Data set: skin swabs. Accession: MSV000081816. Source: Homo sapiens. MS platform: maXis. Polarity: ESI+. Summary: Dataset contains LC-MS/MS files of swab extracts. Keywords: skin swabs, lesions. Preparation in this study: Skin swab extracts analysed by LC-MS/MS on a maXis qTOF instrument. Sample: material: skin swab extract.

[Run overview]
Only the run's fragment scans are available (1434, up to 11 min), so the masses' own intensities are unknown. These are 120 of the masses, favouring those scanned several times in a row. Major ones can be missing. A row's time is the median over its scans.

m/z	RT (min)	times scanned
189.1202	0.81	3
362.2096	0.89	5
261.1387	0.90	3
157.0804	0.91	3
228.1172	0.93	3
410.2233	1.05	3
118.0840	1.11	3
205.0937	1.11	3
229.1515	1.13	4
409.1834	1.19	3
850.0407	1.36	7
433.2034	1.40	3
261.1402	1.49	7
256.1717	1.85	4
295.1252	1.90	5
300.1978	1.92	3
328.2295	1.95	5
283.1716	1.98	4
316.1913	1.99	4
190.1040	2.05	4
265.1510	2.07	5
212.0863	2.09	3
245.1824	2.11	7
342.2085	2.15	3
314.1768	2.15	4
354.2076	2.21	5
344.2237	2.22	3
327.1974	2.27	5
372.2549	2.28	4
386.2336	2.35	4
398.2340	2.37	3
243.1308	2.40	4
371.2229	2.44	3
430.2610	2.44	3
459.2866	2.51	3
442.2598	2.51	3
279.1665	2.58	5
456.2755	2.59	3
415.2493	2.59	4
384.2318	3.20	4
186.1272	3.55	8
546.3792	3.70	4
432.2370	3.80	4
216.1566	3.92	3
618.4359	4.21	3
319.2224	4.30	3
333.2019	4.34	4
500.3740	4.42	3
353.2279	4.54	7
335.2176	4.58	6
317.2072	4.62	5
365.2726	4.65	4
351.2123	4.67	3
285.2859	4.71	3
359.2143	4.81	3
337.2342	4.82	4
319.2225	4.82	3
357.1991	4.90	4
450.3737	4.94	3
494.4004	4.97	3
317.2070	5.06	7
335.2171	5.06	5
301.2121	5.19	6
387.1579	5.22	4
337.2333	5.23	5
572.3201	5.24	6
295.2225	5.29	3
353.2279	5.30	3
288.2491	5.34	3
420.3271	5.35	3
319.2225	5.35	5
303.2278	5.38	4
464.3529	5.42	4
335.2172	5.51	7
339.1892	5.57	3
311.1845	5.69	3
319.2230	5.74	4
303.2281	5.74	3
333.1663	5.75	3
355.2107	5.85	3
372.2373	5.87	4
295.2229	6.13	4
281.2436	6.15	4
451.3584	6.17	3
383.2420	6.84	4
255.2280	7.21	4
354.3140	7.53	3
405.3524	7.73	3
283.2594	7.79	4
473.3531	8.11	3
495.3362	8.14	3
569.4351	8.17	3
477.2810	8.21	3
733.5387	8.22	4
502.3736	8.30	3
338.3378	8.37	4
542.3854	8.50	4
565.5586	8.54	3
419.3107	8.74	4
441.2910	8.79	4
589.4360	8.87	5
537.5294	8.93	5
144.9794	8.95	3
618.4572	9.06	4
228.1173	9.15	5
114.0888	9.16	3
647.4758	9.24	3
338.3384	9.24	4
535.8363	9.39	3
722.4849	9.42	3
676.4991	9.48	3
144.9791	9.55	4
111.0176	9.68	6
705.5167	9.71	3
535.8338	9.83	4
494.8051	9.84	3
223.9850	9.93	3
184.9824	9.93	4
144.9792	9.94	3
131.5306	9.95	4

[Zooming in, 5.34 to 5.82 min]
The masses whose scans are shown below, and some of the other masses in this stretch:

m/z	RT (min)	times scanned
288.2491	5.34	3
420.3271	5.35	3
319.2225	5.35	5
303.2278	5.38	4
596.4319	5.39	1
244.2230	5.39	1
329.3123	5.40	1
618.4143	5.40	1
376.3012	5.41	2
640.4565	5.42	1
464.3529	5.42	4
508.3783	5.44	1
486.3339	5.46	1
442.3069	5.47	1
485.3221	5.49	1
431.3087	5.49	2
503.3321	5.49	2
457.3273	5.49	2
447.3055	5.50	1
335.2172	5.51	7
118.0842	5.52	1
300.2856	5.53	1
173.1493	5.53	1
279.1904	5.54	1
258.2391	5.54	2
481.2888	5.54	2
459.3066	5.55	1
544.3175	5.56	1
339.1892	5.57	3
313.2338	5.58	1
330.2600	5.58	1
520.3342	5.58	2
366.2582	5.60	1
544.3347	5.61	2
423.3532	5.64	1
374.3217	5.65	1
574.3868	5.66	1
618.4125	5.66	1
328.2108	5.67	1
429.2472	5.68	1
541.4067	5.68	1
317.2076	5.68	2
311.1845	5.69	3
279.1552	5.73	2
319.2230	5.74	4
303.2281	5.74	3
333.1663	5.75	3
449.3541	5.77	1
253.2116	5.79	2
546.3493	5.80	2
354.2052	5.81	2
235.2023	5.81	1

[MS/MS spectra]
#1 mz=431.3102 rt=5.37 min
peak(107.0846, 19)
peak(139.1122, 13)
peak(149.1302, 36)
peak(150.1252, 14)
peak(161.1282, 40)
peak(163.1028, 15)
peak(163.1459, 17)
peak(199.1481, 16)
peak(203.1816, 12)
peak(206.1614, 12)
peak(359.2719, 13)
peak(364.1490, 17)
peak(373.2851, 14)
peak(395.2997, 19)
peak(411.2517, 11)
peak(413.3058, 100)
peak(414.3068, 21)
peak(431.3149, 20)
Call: Best ion formula, uncertain: C27H43O4+. This scan alone may not settle the call. Some main peaks are unassigned, so the spectrum may be mixed.

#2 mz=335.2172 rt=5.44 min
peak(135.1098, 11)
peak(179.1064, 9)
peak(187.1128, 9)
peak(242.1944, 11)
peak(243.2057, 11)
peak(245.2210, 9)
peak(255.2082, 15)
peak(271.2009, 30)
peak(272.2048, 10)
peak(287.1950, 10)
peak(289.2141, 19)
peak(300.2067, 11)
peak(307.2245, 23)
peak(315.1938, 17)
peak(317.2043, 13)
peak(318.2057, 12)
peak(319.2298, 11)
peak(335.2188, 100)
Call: Composition C20H31O4+; not identified further. This scan alone may not settle the call.

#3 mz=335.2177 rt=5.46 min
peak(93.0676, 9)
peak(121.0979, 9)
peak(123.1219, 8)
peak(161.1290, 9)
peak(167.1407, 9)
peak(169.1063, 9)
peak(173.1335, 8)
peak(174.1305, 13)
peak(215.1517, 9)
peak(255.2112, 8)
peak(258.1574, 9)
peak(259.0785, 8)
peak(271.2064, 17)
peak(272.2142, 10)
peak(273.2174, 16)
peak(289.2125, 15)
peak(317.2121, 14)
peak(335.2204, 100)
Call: Best ion formula, uncertain: C20H31O4+. This scan alone may not settle the call.

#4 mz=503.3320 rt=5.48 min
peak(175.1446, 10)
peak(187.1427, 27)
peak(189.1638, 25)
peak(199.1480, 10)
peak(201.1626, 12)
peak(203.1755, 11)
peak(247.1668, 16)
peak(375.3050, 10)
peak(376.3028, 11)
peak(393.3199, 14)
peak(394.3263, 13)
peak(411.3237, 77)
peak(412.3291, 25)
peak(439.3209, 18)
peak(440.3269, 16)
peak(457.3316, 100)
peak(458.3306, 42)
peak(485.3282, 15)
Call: Ion C30H47O6+, likely [M+H]+ of C30H46O6; structure open. Confidence 0.84.
Ranked candidates for C30H46O6 [M+H]+:
CC1(C)CCC2(C(=O)O)CCC3(C)C(=CCC4C(C)(CC(=O)O)C(C(C)(C)C(=O)O)CCC43C)C2C1 (0.14)
Medicagenic acid, CC1(C)CCC2(C(=O)O)CCC3(C)C(=CCC4C5(C)CC(O)C(O)C(C)(C(=O)O)C5CCC43C)C2C1 (0.08)
C=C(C)C1CCC2(C(=O)O)CCC3(C)C(CCC4C(C)(CC(=O)O)C(C(C)(C)C(=O)O)CCC43C)C12 (0.04)
none of these (0.74)
Annotated peaks:
m/z 485.3282 C30H45O5+
m/z 457.3316 C29H45O4+
m/z 439.3209 C29H43O3+
m/z 411.3237 C28H43O2+
m/z 375.3050 C28H39+
m/z 247.1668 C16H23O2+
m/z 201.1626 C15H21+
m/z 199.1480 C15H19+
m/z 189.1638 C14H21+

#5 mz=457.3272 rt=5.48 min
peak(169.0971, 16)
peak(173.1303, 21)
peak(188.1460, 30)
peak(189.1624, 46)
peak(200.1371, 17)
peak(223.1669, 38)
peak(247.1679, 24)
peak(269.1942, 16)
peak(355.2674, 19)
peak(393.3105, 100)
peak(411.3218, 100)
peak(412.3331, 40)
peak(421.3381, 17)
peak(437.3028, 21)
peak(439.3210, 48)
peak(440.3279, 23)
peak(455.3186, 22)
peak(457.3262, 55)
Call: Composition C29H45O4+; not identified further. This scan alone may not settle the call. Confidence 0.94.
Annotated peaks:
m/z 457.3262 C29H45O4+ precursor
m/z 439.3210 C29H43O3+
m/z 411.3218 C28H43O2+
m/z 393.3105 C28H41O+
m/z 247.1679 C16H23O2+
m/z 223.1669 C14H23O2+
m/z 189.1624 C14H21+
m/z 173.1303 C13H17+

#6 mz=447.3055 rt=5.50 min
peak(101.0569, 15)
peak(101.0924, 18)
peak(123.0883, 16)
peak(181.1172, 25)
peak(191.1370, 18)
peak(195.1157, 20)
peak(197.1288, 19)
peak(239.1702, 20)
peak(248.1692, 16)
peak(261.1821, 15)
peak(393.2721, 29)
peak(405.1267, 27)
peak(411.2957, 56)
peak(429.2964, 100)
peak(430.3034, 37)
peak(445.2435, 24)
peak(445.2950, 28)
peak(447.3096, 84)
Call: Best ion formula, uncertain: C27H43O5+. This scan alone may not settle the call. Some main peaks are unassigned, so the spectrum may be mixed.

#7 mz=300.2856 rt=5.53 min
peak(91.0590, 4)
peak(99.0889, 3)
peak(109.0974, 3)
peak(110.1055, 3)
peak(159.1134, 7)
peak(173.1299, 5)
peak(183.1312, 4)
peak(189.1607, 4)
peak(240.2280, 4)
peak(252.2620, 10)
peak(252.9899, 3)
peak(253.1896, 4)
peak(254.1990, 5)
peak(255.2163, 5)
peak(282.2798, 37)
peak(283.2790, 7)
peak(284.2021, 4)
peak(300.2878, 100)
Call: Composition C18H38NO2+; not identified further. This scan alone may not settle the call.

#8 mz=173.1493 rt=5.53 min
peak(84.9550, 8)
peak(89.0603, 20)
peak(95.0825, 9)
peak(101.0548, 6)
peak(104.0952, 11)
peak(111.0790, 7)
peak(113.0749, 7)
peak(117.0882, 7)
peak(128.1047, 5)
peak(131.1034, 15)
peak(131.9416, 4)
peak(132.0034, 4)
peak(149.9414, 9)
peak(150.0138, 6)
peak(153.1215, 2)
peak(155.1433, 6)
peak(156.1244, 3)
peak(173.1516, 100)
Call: Neutral losses: C3H6 to 131.1034.

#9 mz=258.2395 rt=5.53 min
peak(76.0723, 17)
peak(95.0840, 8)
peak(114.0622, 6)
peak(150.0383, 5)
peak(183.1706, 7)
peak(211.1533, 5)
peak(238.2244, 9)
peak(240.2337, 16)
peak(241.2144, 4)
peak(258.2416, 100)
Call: Composition C15H32NO2+; not identified further. This scan alone may not settle the call.

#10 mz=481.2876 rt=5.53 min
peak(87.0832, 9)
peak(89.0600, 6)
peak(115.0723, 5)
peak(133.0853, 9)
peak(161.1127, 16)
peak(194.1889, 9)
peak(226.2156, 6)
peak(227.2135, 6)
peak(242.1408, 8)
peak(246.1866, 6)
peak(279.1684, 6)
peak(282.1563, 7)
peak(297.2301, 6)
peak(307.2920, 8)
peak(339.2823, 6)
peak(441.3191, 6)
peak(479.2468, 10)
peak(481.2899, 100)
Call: Composition C28H42NaO5+; not identified further. This ion alone may not settle the call.

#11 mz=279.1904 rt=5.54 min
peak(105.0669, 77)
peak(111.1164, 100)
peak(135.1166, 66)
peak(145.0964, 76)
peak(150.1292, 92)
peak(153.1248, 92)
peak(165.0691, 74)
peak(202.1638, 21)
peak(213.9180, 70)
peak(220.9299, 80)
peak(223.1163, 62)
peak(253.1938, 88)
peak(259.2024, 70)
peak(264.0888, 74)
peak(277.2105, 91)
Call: Low-mass fragments fit 150.1292 C10H16N+, 111.1164 C8H15+.

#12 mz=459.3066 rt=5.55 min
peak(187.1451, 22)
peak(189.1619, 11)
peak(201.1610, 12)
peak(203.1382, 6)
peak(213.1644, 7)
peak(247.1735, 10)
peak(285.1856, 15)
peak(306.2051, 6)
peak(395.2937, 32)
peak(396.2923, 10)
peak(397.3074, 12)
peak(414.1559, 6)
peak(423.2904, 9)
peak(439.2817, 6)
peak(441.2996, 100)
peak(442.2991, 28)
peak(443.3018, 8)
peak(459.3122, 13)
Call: Best ion formula, uncertain: C28H43O5+. This scan alone may not settle the call. Confidence 0.78.
Annotated peaks:
m/z 459.3122 C28H43O5+ precursor
m/z 441.2996 C28H41O4+
m/z 423.2904 C28H39O3+
m/z 397.3074 C27H41O2+
m/z 395.2937 C27H39O2+
m/z 285.1856 C19H25O2+
m/z 213.1644 C16H21+
m/z 189.1619 C14H21+

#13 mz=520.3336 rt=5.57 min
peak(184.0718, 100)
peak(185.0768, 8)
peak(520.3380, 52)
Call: Tentatively the lipid LPC 18:2 (C26H50NO7P, [M+H]+). This scan alone may not settle the call. Confidence 0.52.
Annotated peaks:
m/z 520.3380 C26H51NO7P+ precursor
m/z 184.0718 C5H15NO4P+

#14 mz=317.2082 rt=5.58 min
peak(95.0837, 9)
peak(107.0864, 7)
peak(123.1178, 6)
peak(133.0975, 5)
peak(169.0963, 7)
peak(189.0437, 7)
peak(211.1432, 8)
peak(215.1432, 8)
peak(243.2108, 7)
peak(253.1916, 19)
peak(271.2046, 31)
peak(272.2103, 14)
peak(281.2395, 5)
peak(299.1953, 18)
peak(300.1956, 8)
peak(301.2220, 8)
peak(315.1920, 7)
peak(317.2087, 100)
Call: Composition C20H29O3+; not identified further. This scan alone may not settle the call.

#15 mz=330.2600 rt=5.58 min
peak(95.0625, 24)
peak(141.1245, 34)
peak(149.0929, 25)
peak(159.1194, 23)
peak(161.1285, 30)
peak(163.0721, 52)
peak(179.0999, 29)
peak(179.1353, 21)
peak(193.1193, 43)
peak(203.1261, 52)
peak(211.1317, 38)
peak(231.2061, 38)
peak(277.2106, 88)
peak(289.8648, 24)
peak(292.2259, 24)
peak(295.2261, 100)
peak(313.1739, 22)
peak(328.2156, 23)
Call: Best ion formula, uncertain: C18H36NO4+. This scan alone may not settle the call. Some main peaks are unassigned, so the spectrum may be mixed.

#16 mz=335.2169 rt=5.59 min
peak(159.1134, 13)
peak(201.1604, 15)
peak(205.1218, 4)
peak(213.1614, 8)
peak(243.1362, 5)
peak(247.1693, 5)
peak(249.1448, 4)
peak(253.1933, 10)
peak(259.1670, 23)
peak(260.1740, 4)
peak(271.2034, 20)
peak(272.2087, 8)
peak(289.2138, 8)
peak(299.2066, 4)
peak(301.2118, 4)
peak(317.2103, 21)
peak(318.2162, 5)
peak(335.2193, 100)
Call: Tentative formulas, best first: C15H31N2O6+ 0.54. Top candidate: [M+H]+ of C15H30N2O6. Under C15H31N2O6+: fragments: 317.2103 C15H29N2O5+, 289.2138 C14H29N2O4+, 271.2034 C14H27N2O3+, 259.1670 C12H23N2O4+, 253.1933 C14H25N2O2+, 249.1448 C10H21N2O5+, 213.1614 C11H21N2O2+, 205.1218 C13H17O2+, 201.1604 C10H21N2O2+, 159.1134 C7H15N2O2+. Neutral losses: CH2O2 to 289.2138, CH2O2 + H2O to 271.2034.

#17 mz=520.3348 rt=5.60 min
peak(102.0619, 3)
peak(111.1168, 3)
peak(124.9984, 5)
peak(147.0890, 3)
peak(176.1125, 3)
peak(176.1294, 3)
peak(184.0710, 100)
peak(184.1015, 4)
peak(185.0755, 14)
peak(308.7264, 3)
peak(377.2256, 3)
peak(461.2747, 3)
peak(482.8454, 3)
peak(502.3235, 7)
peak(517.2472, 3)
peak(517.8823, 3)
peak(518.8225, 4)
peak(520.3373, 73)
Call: Tentatively the lipid LPC 18:2 (C26H50NO7P, [M+H]+). This scan alone may not settle the call. Confidence 0.54.
Annotated peaks:
m/z 520.3373 C26H51NO7P+ precursor
m/z 502.3235 C26H49NO6P+
m/z 184.0710 C5H15NO4P+
m/z 124.9984 C2H6O4P+

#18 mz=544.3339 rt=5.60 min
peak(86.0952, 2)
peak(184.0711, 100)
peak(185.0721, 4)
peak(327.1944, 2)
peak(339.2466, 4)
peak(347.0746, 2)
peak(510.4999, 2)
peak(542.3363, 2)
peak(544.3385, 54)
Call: Ion C28H51NO7P+, likely [M+H]+ of C28H50NO7P; structure open. This scan alone may not settle the call. Confidence 0.75.
Annotated peaks:
m/z 184.0711 C5H15NO4P+

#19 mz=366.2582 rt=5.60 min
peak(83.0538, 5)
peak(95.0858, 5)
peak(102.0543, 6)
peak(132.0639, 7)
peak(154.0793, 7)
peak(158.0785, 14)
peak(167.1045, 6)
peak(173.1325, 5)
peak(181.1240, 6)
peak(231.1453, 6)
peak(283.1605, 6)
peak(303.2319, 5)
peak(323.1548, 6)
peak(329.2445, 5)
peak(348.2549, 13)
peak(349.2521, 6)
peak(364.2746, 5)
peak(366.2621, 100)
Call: Low-mass fragments fit 132.0639 C5H10NO3+, 102.0543 C4H8NO2+.

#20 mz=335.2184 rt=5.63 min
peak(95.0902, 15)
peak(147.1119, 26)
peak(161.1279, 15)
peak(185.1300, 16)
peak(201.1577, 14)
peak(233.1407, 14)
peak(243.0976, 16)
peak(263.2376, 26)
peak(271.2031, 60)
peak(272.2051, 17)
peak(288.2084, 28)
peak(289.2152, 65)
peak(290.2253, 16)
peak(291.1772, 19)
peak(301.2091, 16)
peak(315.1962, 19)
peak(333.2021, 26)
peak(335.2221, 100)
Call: Composition C20H31O4+; not identified further. This scan alone may not settle the call.

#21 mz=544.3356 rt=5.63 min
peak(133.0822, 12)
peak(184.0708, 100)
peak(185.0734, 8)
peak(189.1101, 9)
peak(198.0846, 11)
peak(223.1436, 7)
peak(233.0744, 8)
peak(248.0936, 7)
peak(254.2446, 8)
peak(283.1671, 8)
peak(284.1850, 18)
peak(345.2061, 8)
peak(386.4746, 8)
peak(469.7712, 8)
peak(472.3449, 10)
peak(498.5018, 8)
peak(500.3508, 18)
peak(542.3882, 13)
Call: Ion C28H51NO7P+, likely [M+H]+ of C28H50NO7P; structure open. This scan alone may not settle the call. Confidence 0.75.
Annotated peaks:
m/z 500.3508 C27H51NO5P+
m/z 284.1850 C15H26NO4+
m/z 254.2446 C16H32NO+
m/z 248.0936 C13H14NO4+
m/z 223.1436 C10H24O3P+
m/z 189.1101 C9H17O4+

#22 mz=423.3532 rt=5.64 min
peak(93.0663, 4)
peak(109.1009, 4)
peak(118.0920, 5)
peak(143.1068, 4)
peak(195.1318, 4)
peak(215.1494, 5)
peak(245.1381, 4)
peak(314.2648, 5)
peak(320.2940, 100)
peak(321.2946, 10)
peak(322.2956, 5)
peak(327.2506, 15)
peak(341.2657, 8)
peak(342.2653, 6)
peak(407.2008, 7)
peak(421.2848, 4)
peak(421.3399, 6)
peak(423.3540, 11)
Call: Tentatively CCCCCC=CCC=CCCCCCCCC(=O)NCCC[N+](C)(C)CC(=O)[O-] or a related isomer (C25H46N2O3, [M+H]+). This scan alone may not settle the call. Confidence 0.59.
Annotated peaks:
m/z 423.3540 C25H47N2O3+ precursor
m/z 320.2940 C21H38NO+
m/z 143.1068 C8H15O2+
m/z 109.1009 C8H13+
m/z 93.0663 C2H9N2O2+

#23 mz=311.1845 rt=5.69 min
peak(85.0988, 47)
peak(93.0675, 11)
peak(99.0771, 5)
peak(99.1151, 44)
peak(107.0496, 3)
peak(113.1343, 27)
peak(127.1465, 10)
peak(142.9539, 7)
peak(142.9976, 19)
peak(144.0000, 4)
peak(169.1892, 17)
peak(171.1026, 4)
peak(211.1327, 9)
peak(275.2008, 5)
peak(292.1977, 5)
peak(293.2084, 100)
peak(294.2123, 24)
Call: Best ion formula, uncertain: C17H27O5+. This spectrum alone may not be enough to confirm it. Some main peaks are unassigned, so the spectrum may be mixed.

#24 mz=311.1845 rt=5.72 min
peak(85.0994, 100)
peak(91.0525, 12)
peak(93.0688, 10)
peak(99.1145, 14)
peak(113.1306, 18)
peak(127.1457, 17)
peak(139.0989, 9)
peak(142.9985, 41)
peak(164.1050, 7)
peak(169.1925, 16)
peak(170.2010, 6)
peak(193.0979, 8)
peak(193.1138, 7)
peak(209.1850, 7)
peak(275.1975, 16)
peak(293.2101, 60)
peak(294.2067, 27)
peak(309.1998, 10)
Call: Low-mass fragments fit 113.1306 C8H17+, 85.0994 C6H13+.

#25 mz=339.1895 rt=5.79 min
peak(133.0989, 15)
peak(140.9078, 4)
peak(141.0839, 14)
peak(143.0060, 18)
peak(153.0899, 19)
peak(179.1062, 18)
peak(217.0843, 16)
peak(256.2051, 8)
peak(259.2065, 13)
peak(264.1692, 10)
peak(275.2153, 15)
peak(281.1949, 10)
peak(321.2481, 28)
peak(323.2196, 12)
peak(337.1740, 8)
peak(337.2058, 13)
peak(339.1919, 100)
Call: Composition C20H28NaO3+; not identified further. This ion alone may not settle the call.

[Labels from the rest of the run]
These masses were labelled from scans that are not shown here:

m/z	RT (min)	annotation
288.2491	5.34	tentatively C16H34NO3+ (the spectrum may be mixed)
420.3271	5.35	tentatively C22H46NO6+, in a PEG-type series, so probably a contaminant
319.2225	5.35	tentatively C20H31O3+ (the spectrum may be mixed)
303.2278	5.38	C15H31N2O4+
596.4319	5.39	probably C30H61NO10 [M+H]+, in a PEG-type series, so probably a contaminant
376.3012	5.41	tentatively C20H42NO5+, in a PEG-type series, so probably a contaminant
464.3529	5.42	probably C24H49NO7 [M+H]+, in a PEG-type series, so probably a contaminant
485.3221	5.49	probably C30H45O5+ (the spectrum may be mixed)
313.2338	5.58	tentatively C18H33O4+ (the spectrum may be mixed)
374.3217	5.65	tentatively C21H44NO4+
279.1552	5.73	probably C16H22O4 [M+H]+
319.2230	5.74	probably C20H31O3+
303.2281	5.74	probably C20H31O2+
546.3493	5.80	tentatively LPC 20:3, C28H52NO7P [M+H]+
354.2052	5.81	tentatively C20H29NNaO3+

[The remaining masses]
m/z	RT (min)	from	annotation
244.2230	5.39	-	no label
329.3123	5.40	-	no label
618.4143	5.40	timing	probably [M+Na]+ of the molecule that gives 596.4319 (C30H61NO10), in a PEG-type series, so probably a contaminant
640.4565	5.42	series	likely an ethoxylated polymer, in a series 44.026 Da apart in neutral mass
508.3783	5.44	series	likely an ethoxylated polymer, in a series 44.026 Da apart in neutral mass
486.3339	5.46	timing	probably [M+Na]+ of the molecule that gives 464.3529 (C24H49NO7), in a PEG-type series, so probably a contaminant
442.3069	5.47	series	likely an ethoxylated polymer, in a series 44.026 Da apart in neutral mass
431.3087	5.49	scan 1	tentatively C27H43O4+ (the spectrum may be mixed)
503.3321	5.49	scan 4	probably C30H46O6 [M+H]+
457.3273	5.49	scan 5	probably C29H45O4+
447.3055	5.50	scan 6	tentatively C27H43O5+ (the spectrum may be mixed)
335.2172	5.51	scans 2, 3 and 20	probably C20H31O4+
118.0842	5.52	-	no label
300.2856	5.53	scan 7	probably C18H38NO2+
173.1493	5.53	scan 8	no label
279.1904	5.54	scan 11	no label
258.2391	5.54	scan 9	probably C15H32NO2+
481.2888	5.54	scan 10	probably C28H42NaO5+
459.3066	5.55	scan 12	tentatively C28H43O5+
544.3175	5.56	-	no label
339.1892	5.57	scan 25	probably C20H28NaO3+
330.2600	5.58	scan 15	tentatively C18H36NO4+ (the spectrum may be mixed)
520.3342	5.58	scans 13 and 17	tentatively LPC 18:2, C26H50NO7P [M+H]+
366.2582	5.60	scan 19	no label
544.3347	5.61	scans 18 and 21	probably C28H50NO7P [M+H]+
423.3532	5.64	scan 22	tentatively CCCCCC=CCC=CCCCCCCCC(=O)NCCC[N+](C)(C)CC(=O)[O-] or an isomer, C25H46N2O3 [M+H]+
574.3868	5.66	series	likely an ethoxylated polymer, in a series 44.026 Da apart in neutral mass
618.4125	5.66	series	likely an ethoxylated polymer, in a series 44.026 Da apart in neutral mass
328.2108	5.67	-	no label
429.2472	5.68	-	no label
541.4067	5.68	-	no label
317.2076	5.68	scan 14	probably C20H29O3+
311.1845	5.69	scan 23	tentatively C17H27O5+ (the spectrum may be mixed)
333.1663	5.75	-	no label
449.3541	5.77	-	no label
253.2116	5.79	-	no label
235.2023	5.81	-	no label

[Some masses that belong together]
- At 5.39 min, 2 masses probably come from one molecule, C30H61NO10, in a PEG-type series, so probably a contaminant: 596.4319 [M+H]+ and 618.4143 [M+Na]+.
- At 5.42 min, 2 masses probably come from one molecule, C24H49NO7, in a PEG-type series, so probably a contaminant: 464.3529 [M+H]+ and 486.3339 [M+Na]+.